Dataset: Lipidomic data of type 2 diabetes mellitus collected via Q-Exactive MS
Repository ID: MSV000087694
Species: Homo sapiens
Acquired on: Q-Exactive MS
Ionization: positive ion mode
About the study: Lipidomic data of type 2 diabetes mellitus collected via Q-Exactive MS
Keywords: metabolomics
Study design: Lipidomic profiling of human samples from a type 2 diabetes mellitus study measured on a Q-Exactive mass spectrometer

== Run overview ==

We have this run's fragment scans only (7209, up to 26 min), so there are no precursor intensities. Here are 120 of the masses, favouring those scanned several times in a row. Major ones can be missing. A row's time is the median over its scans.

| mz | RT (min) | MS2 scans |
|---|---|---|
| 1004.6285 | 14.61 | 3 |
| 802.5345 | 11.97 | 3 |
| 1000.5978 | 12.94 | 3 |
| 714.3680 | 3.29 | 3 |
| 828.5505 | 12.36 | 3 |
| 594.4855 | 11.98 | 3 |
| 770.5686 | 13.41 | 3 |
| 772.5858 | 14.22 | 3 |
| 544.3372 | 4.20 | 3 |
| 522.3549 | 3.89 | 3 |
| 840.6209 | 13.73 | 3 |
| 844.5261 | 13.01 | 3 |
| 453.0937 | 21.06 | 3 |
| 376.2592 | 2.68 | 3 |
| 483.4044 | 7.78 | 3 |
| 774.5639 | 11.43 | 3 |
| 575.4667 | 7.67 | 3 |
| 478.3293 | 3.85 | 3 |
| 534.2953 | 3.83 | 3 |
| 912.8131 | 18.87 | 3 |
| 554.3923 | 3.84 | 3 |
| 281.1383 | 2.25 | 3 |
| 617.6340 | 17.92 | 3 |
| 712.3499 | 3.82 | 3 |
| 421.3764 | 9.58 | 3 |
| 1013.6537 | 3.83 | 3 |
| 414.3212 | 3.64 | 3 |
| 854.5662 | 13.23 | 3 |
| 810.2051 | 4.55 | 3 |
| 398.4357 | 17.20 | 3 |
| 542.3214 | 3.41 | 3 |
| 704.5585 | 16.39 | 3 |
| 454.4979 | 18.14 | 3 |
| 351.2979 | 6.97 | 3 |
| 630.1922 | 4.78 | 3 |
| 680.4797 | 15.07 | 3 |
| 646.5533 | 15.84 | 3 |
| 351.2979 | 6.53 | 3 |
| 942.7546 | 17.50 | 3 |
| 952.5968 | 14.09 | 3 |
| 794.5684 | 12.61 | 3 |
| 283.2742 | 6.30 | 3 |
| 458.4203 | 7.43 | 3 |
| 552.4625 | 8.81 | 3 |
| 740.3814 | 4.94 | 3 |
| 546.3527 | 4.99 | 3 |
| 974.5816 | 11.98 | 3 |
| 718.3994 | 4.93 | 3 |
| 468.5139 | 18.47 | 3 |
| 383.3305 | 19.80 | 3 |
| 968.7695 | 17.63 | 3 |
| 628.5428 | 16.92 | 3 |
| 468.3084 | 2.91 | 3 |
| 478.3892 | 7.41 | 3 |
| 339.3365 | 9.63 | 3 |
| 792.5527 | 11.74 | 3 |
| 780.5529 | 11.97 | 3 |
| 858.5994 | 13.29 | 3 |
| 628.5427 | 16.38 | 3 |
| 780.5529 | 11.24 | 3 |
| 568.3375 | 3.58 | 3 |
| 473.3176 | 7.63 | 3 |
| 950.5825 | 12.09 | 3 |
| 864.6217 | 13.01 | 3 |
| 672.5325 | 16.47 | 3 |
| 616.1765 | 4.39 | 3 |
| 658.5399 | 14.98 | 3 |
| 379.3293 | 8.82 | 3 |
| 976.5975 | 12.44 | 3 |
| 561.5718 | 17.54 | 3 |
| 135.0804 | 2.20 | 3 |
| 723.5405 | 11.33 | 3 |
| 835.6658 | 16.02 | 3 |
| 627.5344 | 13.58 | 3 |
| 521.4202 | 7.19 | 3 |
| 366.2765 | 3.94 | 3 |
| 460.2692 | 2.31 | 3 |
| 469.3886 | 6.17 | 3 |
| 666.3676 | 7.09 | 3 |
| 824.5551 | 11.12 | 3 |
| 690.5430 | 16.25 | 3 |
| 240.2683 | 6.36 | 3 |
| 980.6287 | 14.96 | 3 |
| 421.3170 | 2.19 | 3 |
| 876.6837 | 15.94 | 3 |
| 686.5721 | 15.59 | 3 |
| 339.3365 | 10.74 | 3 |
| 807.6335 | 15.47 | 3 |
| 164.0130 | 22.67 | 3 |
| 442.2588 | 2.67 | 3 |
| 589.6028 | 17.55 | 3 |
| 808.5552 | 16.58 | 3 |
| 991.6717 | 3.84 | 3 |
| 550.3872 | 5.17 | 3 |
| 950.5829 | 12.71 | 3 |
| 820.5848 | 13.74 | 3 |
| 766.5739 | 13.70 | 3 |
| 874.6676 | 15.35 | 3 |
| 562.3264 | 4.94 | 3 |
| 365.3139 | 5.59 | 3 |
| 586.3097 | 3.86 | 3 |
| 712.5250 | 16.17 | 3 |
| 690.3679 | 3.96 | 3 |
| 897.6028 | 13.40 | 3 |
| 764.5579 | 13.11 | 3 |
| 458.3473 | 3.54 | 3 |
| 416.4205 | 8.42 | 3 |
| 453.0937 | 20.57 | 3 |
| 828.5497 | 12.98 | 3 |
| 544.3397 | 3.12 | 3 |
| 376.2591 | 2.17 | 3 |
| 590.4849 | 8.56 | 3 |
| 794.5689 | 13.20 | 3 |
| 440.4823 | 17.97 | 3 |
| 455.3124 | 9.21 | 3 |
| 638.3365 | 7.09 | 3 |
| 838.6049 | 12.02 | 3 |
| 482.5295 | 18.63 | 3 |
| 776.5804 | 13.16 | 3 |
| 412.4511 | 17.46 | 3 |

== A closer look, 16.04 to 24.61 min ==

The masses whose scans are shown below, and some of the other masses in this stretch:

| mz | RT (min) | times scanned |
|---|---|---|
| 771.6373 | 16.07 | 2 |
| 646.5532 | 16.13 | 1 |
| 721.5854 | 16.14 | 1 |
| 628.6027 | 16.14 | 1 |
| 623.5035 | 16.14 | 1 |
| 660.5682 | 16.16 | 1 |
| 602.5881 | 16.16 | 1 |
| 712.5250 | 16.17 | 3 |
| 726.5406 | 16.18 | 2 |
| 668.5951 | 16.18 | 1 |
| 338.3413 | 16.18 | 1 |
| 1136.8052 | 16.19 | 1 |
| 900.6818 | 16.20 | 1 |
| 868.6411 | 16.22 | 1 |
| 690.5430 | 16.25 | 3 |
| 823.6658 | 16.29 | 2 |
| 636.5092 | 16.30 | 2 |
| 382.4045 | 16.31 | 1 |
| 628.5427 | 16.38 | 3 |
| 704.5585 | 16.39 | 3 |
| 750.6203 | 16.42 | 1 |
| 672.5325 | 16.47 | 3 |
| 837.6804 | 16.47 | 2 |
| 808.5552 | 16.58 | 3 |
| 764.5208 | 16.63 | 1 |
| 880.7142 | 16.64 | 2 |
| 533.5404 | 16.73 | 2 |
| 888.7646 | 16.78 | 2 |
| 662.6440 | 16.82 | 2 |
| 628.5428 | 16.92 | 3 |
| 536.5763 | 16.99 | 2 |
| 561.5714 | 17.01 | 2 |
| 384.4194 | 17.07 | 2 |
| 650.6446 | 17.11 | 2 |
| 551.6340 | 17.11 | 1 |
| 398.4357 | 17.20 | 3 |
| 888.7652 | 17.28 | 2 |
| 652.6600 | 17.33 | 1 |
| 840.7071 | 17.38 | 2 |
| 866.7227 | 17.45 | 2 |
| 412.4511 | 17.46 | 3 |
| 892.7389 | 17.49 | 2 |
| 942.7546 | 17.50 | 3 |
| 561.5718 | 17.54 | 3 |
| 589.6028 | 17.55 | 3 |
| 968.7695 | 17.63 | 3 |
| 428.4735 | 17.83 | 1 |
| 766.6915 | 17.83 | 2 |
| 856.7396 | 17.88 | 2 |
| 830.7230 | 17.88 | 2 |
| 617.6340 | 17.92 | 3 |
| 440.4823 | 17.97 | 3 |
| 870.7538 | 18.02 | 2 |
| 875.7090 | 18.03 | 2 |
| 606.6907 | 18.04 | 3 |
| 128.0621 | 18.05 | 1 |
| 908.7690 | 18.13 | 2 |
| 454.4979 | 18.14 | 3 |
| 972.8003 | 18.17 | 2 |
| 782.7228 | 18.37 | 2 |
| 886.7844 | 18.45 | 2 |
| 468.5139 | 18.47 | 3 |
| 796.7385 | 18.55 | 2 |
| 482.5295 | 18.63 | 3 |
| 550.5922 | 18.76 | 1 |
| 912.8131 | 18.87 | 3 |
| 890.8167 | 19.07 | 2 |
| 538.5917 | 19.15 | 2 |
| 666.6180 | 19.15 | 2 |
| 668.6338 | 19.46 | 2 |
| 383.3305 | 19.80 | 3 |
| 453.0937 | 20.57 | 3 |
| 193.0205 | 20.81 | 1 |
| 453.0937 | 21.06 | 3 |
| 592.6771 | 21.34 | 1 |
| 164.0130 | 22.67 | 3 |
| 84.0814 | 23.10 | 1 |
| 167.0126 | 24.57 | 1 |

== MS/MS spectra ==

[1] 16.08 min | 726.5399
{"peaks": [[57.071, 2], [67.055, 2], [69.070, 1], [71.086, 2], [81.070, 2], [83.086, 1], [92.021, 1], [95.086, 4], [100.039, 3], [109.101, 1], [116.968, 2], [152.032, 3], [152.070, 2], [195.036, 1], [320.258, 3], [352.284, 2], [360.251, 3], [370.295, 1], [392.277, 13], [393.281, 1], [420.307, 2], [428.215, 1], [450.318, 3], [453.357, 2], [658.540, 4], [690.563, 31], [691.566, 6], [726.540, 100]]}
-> Fragments with one fitting formula: 100.039 C4H6NO2+, 95.086 C7H11+, 81.070 C6H9+.

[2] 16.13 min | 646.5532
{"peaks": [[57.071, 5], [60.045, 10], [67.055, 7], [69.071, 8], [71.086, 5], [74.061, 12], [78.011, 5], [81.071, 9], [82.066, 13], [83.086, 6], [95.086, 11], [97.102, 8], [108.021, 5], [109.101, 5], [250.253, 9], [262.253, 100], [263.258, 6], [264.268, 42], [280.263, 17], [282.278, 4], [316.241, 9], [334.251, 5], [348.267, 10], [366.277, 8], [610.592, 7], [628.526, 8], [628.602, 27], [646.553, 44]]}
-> Fragments with one fitting formula: 109.101 C8H13+, 97.102 C7H13+, 95.086 C7H11+, 83.086 C6H11+, 82.066 C5H8N+, 81.071 C6H9+, 74.061 C3H8NO+.

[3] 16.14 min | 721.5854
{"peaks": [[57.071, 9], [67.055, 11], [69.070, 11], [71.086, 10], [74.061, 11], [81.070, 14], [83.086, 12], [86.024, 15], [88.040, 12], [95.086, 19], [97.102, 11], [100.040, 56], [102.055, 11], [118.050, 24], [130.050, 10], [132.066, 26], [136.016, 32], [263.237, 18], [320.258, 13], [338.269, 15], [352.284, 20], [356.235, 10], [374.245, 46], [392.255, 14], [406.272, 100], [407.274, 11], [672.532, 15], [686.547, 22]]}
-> Fragments with one fitting formula: 132.066 C5H10NO3+, 130.050 C5H8NO3+, 118.050 C4H8NO3+, 102.055 C4H8NO2+, 100.040 C4H6NO2+, 97.102 C7H13+, 95.086 C7H11+, 88.040 C3H6NO2+, 86.024 C3H4NO2+, 83.086 C6H11+, 81.070 C6H9+, 74.061 C3H8NO+, 69.070 C5H9+.

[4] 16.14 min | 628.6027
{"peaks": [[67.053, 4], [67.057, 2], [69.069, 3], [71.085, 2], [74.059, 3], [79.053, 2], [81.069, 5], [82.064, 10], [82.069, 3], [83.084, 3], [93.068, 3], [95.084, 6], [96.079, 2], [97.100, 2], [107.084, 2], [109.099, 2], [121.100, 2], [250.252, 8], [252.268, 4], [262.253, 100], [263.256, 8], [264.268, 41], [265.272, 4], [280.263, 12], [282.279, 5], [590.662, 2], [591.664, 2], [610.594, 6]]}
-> Ion formula C42H78NO2+; adduct and structure open.

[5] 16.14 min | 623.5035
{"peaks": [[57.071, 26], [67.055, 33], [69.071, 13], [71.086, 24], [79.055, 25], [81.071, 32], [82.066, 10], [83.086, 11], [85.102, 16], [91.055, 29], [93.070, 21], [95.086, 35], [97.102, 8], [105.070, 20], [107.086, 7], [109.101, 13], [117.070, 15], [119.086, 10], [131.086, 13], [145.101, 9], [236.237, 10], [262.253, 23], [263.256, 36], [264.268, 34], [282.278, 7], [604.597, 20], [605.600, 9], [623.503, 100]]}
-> Ion formula C41H67O4+; adduct and structure open. Confidence 0.97. Class: Glycerolipids. A better scan would help confirm this.
Peak assignments:
- 623.503 precursor
- 145.101 C11H13+
- 131.086 C10H11+
- 119.086 C9H11+
- 117.070 C9H9+
- 109.101 C8H13+
- 107.086 C8H11+
- 105.070 C8H9+
- 97.102 C7H13+
- 95.086 C7H11+
- 93.070 C7H9+
- 91.055 C7H7+
- 85.102 C6H13+
- 83.086 C6H11+
- 81.071 C6H9+
- 79.055 C6H7+
- 71.086 C5H11+
- 69.071 C5H9+
- 67.055 C5H7+
- 57.071 C4H9+

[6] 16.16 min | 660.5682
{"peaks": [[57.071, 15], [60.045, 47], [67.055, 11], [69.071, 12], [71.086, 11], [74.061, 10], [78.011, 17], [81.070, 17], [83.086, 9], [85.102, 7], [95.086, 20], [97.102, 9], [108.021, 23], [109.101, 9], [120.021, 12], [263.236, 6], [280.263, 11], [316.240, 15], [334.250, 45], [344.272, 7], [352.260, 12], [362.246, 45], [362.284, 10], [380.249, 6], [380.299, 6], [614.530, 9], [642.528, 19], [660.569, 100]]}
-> Neutral losses: C2H6O to 614.530. Fragments with one fitting formula: 109.101 C8H13+, 97.102 C7H13+, 95.086 C7H11+, 85.102 C6H13+, 83.086 C6H11+, 81.070 C6H9+, 74.061 C3H8NO+, 71.086 C5H11+.

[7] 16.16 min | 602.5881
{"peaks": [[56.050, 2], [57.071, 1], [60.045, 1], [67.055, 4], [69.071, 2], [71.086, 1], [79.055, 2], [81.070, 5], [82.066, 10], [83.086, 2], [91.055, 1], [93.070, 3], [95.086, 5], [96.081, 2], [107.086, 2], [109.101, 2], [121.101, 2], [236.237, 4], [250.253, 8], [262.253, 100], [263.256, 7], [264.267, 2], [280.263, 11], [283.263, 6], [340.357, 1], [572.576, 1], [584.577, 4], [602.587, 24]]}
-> Ion formula C40H76NO2+; adduct and structure open.

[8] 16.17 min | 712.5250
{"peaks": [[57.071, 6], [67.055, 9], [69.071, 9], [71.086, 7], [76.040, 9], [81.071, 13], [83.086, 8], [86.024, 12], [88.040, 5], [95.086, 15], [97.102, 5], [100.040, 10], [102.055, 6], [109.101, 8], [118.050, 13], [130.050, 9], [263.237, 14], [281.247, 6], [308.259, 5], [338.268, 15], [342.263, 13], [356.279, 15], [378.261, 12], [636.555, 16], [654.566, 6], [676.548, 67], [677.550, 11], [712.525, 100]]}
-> Fragments with one fitting formula: 130.050 C5H8NO3+, 118.050 C4H8NO3+, 109.101 C8H13+, 102.055 C4H8NO2+, 100.040 C4H6NO2+, 97.102 C7H13+, 95.086 C7H11+, 88.040 C3H6NO2+, 86.024 C3H4NO2+, 83.086 C6H11+, 81.071 C6H9+, 76.040 C2H6NO2+.

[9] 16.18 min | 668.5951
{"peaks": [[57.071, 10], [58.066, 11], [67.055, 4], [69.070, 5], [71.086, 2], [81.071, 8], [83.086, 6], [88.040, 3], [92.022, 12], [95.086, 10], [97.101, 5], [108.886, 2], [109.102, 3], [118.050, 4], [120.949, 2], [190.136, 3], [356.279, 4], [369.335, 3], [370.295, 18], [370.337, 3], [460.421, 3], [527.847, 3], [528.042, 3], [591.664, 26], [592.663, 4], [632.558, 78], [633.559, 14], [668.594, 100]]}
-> Ion formula C42H79NNaO3+; adduct and structure open. Another ion of the same compound would help confirm this.

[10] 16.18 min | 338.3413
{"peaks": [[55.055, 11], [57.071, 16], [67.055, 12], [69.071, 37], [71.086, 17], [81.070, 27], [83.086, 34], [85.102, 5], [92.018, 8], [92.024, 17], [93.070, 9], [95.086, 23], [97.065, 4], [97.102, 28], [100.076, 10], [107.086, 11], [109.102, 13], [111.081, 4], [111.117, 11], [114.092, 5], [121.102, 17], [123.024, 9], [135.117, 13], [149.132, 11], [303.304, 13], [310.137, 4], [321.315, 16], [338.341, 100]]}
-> Tentatively the lipid FA 22:1 amide (C22H43NO, [M+H]+). Confidence 0.57.
Peak assignments:
- 338.341 precursor
- 321.315 C22H41O+ (NH3 lost)
- 149.132 C11H17+
- 135.117 C10H15+
- 121.102 C9H13+
- 114.092 C6H12NO+
- 111.117 C8H15+
- 111.081 C7H11O+
- 109.102 C8H13+
- 107.086 C8H11+
- 100.076 C5H10NO+
- 97.102 C7H13+
- 97.065 C6H9O+
- 95.086 C7H11+
- 93.070 C7H9+
- 85.102 C6H13+
- 83.086 C6H11+
- 81.070 C6H9+
- 71.086 C5H11+
- 69.071 C5H9+
- 67.055 C5H7+
- 57.071 C4H9+
- 55.055 C4H7+

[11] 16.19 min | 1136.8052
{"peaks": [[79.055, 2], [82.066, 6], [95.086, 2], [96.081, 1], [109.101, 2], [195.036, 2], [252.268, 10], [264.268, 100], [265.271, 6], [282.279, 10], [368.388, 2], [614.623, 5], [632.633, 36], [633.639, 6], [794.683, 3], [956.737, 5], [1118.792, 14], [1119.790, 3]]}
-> Ion formula C60H114NO18+; adduct and structure open.

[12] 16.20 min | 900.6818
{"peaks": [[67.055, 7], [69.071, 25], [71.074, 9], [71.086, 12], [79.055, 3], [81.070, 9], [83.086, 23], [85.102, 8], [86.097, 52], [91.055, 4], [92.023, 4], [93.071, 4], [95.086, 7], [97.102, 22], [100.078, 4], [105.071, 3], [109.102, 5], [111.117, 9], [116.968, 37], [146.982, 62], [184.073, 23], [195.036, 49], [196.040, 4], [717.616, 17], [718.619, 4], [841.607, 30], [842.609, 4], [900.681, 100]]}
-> Fragments with one fitting formula: 111.117 C8H15+, 109.102 C8H13+, 97.102 C7H13+, 95.086 C7H11+, 93.071 C7H9+, 91.055 C7H7+, 86.097 C5H12N+, 85.102 C6H13+, 83.086 C6H11+, 81.070 C6H9+, 71.086 C5H11+.

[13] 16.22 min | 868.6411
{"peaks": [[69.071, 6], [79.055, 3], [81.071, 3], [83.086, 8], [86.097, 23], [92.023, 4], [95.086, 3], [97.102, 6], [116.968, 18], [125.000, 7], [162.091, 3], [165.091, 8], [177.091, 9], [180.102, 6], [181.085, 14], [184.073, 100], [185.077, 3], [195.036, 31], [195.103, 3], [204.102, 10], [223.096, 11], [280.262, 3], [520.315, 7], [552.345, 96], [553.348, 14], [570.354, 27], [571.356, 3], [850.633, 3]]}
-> Fragments with one fitting formula: 97.102 C7H13+, 86.097 C5H12N+, 83.086 C6H11+, 69.071 C5H9+.

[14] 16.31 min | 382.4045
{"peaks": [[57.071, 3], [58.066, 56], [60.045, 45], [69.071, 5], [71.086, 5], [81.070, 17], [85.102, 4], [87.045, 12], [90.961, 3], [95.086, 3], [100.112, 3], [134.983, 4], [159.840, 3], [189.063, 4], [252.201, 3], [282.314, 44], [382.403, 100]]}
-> Ion formula C25H52NO+; adduct and structure open. A better scan would help confirm this. Confidence 0.91.
Peak assignments:
- 382.403 precursor
- 100.112 C6H14N+
- 95.086 C7H11+
- 85.102 C6H13+
- 81.070 C6H9+
- 71.086 C5H11+
- 69.071 C5H9+
- 60.045 C2H6NO+
- 58.066 C3H8N+
- 57.071 C4H9+
Candidates for C25H51NO [M+H]+, with the chance of each:
- N-methyl-N-octadecylcyclohexanamine oxide, CCCCCCCCCCCCCCCCCC[N+](C)([O-])C1CCCCC1: 21%
- none of these: 79%

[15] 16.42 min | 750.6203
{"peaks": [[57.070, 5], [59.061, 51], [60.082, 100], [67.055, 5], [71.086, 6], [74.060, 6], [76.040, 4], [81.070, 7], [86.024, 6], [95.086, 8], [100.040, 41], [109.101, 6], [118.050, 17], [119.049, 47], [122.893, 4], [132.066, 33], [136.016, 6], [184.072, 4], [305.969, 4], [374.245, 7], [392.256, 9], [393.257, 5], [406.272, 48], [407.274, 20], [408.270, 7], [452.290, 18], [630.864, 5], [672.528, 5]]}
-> Fragments with one fitting formula: 132.066 C5H10NO3+, 119.049 C8H7O+, 118.050 C4H8NO3+, 109.101 C8H13+, 100.040 C4H6NO2+, 95.086 C7H11+, 86.024 C3H4NO2+, 81.070 C6H9+, 74.060 C3H8NO+.

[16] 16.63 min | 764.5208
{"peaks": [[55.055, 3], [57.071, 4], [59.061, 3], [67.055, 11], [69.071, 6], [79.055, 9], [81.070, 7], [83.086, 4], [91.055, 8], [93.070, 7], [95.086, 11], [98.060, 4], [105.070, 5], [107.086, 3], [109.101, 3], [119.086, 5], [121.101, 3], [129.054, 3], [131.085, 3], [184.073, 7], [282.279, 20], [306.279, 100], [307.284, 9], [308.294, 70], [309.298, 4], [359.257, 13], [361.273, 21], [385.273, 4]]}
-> Best ion formula, uncertain: C43H75NO8P+.

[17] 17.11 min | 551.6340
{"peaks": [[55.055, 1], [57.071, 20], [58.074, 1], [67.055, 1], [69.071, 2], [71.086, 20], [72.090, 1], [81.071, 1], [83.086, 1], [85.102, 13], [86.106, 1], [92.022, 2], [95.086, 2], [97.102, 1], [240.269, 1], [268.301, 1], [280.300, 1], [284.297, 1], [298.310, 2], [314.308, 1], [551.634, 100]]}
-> Fragments with one fitting formula: 97.102 C7H13+, 95.086 C7H11+, 85.102 C6H13+, 83.086 C6H11+.

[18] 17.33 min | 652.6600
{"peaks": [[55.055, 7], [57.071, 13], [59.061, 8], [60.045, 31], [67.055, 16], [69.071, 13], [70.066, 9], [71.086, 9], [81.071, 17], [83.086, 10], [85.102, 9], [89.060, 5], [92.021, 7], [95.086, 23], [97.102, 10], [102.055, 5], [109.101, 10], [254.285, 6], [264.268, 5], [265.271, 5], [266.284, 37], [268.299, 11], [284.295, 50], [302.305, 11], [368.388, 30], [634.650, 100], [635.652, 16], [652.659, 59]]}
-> Level 3: C42H85NO3 | [M+H]+ | Cer 42:0;O2 or isomer. Sum composition; the individual chains are not resolved. (ceramide).
Peak assignments:
- 652.659 precursor
- 634.650 C42H84NO2+ (H2O lost)
- 284.295 C18H38NO+
- 266.284 C18H36N+
- 254.285 C17H36N+
- 109.101 C8H13+
- 97.102 C7H13+
- 95.086 C7H11+

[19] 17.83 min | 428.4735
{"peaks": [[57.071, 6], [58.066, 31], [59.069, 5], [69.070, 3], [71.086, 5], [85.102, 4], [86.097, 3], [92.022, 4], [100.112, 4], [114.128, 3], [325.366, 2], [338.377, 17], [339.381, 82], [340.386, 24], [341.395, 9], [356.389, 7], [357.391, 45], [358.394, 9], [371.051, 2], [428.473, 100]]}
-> Fragments with one fitting formula: 85.102 C6H13+, 71.086 C5H11+.

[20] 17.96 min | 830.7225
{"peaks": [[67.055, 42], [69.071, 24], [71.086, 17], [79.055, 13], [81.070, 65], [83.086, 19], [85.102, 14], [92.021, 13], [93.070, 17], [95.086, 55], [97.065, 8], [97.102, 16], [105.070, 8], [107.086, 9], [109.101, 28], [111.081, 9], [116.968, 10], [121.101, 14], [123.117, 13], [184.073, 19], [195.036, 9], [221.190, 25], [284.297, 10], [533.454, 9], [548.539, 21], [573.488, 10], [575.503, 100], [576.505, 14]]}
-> Ion formula C52H96NO6+; adduct and structure open. Confidence 0.99. Class: Glycerolipids.
Peak assignments:
- 573.488 C37H65O4+
- 221.190 C15H25O+
- 123.117 C9H15+
- 121.101 C9H13+
- 111.081 C7H11O+
- 109.101 C8H13+
- 107.086 C8H11+
- 105.070 C8H9+
- 97.102 C7H13+
- 97.065 C6H9O+
- 95.086 C7H11+
- 93.070 C7H9+
- 85.102 C6H13+
- 83.086 C6H11+
- 81.070 C6H9+
- 79.055 C6H7+
- 71.086 C5H11+
- 69.071 C5H9+
- 67.055 C5H7+

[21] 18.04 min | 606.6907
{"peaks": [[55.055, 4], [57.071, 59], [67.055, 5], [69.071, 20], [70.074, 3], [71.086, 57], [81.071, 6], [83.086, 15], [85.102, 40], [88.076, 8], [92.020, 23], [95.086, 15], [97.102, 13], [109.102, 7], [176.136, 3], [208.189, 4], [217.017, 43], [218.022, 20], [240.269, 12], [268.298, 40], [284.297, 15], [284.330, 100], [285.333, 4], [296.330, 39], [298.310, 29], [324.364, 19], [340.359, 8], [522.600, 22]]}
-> Ion formula C42H88N+; adduct and structure open.

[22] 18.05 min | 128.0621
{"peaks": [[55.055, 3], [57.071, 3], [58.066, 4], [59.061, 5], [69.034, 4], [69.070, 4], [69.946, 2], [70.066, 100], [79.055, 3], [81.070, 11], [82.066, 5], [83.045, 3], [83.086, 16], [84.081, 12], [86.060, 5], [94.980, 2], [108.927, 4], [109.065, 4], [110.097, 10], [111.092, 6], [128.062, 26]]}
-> No confident match or formula.

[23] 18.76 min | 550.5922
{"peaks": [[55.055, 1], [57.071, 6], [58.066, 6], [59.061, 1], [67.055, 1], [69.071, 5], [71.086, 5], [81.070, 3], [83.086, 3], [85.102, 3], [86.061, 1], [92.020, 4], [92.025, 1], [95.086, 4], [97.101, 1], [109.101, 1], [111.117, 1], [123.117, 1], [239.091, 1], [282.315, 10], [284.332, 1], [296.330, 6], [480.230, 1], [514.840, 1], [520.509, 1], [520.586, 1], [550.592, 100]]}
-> Ion formula C37H76NO+; adduct and structure open. Confidence 0.92.
Peak assignments:
- 550.592 precursor
- 284.332 C19H42N+
- 123.117 C9H15+
- 111.117 C8H15+
- 109.101 C8H13+
- 97.101 C7H13+
- 95.086 C7H11+
- 86.061 C4H8NO+
- 85.102 C6H13+
- 83.086 C6H11+
- 81.070 C6H9+
- 71.086 C5H11+
- 69.071 C5H9+
- 67.055 C5H7+
- 58.066 C3H8N+
- 57.071 C4H9+
- 55.055 C4H7+

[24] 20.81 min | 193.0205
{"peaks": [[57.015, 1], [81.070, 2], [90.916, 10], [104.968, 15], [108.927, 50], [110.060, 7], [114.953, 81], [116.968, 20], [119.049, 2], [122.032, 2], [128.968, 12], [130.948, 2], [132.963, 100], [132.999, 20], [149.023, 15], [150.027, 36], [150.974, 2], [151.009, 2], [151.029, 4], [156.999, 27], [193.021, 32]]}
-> Neutral losses: 2 H2O to 156.999, C2H4O2 to 132.999.

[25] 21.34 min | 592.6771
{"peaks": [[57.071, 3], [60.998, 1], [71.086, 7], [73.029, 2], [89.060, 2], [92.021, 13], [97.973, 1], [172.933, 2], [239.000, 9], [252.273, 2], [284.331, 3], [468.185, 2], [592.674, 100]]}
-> Best ion formula, uncertain: C41H86N+. A better scan would help confirm this.

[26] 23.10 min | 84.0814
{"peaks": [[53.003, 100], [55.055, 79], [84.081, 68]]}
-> Best ion formula, uncertain: C5H10N+.

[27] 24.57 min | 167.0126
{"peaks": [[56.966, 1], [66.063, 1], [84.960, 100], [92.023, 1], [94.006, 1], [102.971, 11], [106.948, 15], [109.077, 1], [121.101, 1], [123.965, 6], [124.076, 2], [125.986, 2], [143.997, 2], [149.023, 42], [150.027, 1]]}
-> Reads as inorganic or metal-containing ion. Confidence 0.80.

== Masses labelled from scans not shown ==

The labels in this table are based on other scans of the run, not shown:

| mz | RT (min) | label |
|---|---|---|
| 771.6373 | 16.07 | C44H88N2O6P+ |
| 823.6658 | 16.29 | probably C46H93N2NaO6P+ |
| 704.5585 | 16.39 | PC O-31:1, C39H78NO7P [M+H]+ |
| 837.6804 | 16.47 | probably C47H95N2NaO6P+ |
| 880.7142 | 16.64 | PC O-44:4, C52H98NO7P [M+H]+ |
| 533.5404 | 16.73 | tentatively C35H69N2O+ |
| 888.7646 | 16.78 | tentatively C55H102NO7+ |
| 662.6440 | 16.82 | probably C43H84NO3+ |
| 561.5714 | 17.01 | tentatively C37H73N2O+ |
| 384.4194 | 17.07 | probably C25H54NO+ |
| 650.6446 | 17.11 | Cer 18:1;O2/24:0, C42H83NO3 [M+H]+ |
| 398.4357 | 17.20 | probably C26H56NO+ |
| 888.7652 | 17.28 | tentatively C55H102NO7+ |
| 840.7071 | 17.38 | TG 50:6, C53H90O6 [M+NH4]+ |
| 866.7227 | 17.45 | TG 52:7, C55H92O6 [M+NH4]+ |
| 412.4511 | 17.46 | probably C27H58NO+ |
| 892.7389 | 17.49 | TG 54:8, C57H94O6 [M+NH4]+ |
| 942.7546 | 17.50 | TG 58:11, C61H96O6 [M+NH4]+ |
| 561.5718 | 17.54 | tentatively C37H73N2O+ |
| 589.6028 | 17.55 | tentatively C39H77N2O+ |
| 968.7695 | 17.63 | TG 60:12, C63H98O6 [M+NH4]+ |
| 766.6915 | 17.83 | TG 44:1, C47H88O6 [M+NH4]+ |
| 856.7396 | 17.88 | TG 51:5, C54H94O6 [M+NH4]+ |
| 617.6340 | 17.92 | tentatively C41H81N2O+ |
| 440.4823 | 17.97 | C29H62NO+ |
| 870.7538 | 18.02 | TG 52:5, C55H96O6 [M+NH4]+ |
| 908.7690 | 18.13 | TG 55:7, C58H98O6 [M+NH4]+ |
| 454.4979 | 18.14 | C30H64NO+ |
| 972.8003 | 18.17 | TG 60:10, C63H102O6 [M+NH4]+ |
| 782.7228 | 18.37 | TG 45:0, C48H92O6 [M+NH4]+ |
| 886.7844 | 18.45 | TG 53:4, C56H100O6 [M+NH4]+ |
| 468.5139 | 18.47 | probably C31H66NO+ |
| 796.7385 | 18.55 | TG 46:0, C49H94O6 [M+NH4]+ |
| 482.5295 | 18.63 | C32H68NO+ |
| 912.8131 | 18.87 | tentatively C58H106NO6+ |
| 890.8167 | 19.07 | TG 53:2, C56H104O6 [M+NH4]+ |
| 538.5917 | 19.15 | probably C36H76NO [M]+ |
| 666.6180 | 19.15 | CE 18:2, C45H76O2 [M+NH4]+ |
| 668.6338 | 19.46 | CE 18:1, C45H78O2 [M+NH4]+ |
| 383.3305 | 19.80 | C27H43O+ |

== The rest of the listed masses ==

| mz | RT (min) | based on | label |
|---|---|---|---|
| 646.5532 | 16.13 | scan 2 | no label |
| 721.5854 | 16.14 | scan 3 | no label |
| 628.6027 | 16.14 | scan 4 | probably C42H78NO2+ |
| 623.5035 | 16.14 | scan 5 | probably C41H67O4+ |
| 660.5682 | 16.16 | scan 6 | no label |
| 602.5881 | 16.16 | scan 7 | probably C40H76NO2+ |
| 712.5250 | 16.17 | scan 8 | no label |
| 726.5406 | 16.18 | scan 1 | no label |
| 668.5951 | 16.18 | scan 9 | probably C42H79NNaO3+ |
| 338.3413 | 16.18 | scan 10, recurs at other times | tentatively FA 22:1 amide, C22H43NO [M+H]+, usually a lab contaminant (perhaps background, or a peak's tail) |
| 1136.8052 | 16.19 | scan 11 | probably C60H114NO18+ |
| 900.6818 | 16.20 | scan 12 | no label |
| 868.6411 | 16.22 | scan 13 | no label |
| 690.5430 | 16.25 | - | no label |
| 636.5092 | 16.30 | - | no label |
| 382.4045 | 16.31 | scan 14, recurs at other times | probably C25H52NO+ (perhaps background, or a peak's tail) |
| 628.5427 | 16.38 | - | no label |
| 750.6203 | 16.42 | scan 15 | no label |
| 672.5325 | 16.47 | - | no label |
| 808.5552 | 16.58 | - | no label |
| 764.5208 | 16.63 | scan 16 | tentatively C43H75NO8P+ |
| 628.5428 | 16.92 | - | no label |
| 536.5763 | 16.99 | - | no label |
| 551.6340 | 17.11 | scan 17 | no label |
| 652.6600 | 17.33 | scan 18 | tentatively Cer 42:0;O2 or an isomer, C42H85NO3 [M+H]+ |
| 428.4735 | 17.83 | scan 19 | no label |
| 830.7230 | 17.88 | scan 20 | C52H96NO6+ |
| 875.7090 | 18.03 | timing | probably [M+Na]+ of the molecule that gives 870.7538 (TG 52:5) |
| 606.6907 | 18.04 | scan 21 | probably C42H88N+ |
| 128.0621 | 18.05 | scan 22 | no label |
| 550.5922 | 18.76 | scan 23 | C37H76NO+ |
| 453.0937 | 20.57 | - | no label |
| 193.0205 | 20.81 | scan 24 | no label |
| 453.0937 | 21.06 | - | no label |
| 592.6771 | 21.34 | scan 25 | tentatively C41H86N+ |
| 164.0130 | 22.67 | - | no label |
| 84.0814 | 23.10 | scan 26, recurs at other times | tentatively C5H10N+ (perhaps background, or a peak's tail) |
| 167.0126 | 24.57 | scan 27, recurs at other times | probably an inorganic or metal-containing ion (perhaps background, or a peak's tail) |

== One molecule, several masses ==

- At 18.02 min, 2 masses probably come from one molecule, TG 52:5 (C55H96O6): 870.7538 [M+NH4]+ and 875.7090 [M+Na]+.